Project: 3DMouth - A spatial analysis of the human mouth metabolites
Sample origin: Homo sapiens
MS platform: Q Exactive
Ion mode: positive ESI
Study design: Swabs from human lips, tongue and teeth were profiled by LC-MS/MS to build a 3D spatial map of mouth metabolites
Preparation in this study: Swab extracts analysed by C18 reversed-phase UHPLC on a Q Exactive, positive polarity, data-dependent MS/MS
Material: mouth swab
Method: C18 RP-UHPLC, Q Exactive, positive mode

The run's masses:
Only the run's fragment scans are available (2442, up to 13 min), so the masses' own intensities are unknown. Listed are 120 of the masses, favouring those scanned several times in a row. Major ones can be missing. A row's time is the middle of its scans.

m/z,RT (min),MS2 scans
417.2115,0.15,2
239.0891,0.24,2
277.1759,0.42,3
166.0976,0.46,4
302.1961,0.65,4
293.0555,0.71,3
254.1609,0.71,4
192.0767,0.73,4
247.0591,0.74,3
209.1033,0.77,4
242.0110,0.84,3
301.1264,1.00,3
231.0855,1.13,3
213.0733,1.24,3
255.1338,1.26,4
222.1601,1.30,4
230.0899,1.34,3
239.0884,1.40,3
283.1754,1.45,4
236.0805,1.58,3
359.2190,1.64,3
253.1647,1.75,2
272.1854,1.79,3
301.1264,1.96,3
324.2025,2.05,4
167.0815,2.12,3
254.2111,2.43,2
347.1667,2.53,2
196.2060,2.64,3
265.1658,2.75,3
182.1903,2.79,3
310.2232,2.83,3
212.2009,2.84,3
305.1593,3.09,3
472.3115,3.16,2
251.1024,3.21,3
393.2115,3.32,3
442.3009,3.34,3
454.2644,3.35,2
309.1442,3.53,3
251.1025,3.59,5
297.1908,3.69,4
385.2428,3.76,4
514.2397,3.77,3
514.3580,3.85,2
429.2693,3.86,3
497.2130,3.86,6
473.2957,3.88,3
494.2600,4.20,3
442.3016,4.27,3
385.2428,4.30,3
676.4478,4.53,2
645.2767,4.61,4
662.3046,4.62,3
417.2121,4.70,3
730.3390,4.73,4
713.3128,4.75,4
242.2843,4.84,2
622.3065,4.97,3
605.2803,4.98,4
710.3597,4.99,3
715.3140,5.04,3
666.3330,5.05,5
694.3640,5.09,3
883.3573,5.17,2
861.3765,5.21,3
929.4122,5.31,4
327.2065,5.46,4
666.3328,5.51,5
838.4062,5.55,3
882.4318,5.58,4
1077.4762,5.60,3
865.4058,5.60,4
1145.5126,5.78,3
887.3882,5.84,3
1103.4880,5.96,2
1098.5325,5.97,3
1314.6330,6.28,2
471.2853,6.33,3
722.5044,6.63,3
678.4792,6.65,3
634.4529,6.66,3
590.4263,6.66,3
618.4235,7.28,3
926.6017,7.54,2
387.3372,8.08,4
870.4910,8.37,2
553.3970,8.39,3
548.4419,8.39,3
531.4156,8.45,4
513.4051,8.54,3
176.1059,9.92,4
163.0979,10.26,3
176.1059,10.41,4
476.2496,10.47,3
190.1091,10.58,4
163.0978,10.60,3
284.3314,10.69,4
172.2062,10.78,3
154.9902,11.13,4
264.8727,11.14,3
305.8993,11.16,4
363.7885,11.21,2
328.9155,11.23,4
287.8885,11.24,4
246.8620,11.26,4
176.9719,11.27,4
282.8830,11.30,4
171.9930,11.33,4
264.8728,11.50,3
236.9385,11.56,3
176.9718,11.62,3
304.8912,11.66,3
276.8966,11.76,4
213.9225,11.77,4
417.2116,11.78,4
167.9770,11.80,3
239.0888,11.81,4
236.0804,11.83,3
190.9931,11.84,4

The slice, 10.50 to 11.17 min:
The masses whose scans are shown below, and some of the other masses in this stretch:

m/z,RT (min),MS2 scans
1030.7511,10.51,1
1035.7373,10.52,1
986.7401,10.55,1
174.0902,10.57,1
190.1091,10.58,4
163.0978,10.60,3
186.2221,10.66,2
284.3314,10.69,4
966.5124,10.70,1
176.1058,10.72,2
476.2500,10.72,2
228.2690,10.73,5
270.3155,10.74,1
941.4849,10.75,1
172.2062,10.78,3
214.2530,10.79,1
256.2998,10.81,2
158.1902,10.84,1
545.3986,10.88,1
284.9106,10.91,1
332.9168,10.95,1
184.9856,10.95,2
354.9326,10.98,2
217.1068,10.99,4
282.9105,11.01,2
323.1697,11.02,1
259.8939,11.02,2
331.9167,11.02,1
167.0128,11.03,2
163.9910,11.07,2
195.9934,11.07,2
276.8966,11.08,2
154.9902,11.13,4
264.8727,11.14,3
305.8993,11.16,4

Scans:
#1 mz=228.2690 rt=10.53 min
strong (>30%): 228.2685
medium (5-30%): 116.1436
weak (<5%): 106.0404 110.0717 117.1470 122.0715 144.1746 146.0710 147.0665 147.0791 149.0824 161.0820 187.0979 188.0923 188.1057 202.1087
Ion formula C15H34N+; adduct and structure open. Class: Organonitrogen compounds.
Assigned peaks: 116.1436 = C7H18N+; 228.2685 = C15H34N+ (precursor)

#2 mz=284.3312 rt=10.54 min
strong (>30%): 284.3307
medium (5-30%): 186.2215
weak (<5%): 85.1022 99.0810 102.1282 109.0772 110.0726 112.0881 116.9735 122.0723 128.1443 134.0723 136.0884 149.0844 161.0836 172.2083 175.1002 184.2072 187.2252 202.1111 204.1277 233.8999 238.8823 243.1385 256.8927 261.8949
Best ion formula, uncertain: C19H42N+. This scan alone may not settle the call.
Assigned peaks: 102.1282 = C6H16N+; 172.2083 = C11H26N+; 186.2215 = C12H28N+; 284.3307 = C19H42N+ (precursor)

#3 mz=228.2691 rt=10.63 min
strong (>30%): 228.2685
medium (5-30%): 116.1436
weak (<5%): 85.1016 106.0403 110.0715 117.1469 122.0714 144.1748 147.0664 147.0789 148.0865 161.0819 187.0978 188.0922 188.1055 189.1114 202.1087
Ion formula C15H34N+; adduct and structure open.
Assigned peaks: 116.1436 = C7H18N+; 228.2685 = C15H34N+ (precursor)

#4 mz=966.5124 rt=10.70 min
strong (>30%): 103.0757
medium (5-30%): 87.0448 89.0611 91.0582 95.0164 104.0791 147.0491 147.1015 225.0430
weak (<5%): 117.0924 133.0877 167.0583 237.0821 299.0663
Fragments with one fitting formula: 89.0611 C4H9O2+, 87.0448 C4H7O2+.

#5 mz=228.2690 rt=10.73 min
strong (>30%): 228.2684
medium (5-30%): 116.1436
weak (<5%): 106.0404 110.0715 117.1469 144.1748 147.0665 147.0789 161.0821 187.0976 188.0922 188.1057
Ion formula C15H34N+; adduct and structure open.
Assigned peaks: 116.1436 = C7H18N+; 228.2684 = C15H34N+ (precursor)

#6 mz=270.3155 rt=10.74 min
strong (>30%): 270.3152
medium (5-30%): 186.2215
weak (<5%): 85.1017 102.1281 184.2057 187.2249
Ion formula C18H40N+; adduct and structure open.
Assigned peaks: 85.1017 = C6H13+; 102.1281 = C6H16N+; 184.2057 = C12H26N+; 186.2215 = C12H28N+; 270.3152 = C18H40N+ (precursor)

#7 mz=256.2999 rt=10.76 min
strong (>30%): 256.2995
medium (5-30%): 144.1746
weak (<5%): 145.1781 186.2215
Ion formula C17H38N+; adduct and structure open.
Assigned peaks: 144.1746 = C9H22N+; 186.2215 = C12H28N+; 256.2995 = C17H38N+ (precursor)

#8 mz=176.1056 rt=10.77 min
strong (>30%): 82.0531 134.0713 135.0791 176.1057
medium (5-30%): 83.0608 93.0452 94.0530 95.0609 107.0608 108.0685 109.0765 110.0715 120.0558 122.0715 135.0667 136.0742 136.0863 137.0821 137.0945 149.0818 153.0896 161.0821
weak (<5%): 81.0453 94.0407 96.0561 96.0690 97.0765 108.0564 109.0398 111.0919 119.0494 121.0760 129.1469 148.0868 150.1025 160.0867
Best ion formula, uncertain: C11H14NO+. This scan alone may not settle the call.
Assigned peaks: 135.0791 = C9H11O+; 176.1057 = C11H14NO+ (precursor)

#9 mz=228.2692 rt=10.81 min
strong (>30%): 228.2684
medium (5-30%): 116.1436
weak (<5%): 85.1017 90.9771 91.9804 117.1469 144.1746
Ion formula C15H34N+; adduct and structure open.
Assigned peaks: 116.1436 = C7H18N+; 228.2684 = C15H34N+ (precursor)

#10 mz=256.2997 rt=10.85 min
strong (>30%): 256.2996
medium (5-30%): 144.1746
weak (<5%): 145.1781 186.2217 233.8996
Ion formula C17H38N+; adduct and structure open.
Assigned peaks: 144.1746 = C9H22N+; 186.2217 = C12H28N+; 256.2996 = C17H38N+ (precursor)

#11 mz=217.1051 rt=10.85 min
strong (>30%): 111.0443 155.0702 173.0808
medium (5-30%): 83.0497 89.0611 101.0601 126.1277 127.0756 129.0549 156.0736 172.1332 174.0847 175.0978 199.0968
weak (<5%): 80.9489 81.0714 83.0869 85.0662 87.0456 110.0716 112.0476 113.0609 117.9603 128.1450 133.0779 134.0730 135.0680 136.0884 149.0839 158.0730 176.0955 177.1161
Ion formula C10H17O5+; adduct and structure open.
Assigned peaks: 83.0497 = C5H7O+; 89.0611 = C4H9O2+; 101.0601 = C5H9O2+; 111.0443 = C6H7O2+; 127.0756 = C7H11O2+; 129.0549 = C6H9O3+; 175.0978 = C8H15O4+; 199.0968 = C10H15O4+

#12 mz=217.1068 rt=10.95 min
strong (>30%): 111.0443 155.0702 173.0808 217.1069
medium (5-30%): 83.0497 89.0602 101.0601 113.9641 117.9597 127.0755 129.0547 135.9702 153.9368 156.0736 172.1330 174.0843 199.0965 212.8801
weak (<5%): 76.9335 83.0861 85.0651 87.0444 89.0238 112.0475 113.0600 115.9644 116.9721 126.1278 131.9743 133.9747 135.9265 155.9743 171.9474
Ion formula C10H17O5+; adduct and structure open.
Assigned peaks: 83.0497 = C5H7O+; 89.0602 = C4H9O2+; 101.0601 = C5H9O2+; 111.0443 = C6H7O2+; 127.0755 = C7H11O2+; 129.0547 = C6H9O3+; 199.0965 = C10H15O4+

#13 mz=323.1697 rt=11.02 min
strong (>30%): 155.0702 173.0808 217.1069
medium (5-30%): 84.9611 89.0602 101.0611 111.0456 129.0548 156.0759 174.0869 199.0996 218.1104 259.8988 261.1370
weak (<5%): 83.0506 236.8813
Ion formula C14H27O8+; adduct and structure open. Class: Fatty Acyls.
Assigned peaks: 83.0506 = C5H7O+; 89.0602 = C4H9O2+; 101.0611 = C5H9O2+; 111.0456 = C6H7O2+; 129.0548 = C6H9O3+; 261.1370 = C12H21O6+

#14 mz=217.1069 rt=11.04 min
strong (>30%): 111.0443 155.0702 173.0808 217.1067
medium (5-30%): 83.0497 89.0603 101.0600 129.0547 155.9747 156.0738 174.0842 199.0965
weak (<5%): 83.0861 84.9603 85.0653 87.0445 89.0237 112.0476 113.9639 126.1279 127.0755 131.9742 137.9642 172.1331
Ion formula C10H17O5+; adduct and structure open.
Assigned peaks: 83.0497 = C5H7O+; 85.0653 = C5H9O+; 89.0603 = C4H9O2+; 101.0600 = C5H9O2+; 111.0443 = C6H7O2+; 127.0755 = C7H11O2+; 129.0547 = C6H9O3+; 199.0965 = C10H15O4+

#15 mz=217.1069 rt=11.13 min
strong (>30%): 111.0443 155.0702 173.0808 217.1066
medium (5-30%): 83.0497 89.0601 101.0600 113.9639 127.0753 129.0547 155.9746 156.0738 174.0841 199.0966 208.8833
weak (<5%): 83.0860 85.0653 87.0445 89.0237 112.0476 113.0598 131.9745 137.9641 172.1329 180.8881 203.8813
Ion formula C10H17O5+; adduct and structure open.
Assigned peaks: 83.0497 = C5H7O+; 89.0601 = C4H9O2+; 101.0600 = C5H9O2+; 111.0443 = C6H7O2+; 127.0753 = C7H11O2+; 129.0547 = C6H9O3+; 199.0966 = C10H15O4+

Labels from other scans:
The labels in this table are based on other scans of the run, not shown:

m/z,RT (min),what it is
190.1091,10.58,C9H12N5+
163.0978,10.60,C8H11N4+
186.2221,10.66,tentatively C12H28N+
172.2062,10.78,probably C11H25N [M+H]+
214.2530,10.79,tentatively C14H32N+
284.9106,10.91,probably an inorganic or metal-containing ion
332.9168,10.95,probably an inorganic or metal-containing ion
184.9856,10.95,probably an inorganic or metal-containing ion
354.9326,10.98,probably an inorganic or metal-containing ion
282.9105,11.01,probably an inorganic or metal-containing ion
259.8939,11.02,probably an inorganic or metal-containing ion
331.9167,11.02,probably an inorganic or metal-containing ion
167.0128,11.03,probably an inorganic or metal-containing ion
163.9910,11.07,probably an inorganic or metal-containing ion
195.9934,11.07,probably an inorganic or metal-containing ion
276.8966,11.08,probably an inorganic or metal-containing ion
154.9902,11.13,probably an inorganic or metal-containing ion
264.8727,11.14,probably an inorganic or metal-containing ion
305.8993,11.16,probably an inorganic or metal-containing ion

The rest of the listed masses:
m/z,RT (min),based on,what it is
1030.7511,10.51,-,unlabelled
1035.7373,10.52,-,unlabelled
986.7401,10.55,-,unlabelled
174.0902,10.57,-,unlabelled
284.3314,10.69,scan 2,tentatively C19H42N+
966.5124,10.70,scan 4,unlabelled
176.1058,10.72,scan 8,tentatively C11H14NO+
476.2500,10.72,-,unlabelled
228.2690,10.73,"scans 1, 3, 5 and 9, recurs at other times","C15H34N+ (perhaps background, or a peak's tail)"
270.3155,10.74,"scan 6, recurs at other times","C18H40N+ (perhaps background, or a peak's tail)"
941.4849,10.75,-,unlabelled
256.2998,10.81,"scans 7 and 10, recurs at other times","C17H38N+ (perhaps background, or a peak's tail)"
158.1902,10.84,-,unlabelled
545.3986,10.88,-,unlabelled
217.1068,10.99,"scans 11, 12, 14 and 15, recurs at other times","C10H17O5+ (perhaps background, or a peak's tail)"
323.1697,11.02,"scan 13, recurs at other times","C14H27O8+ (perhaps background, or a peak's tail)"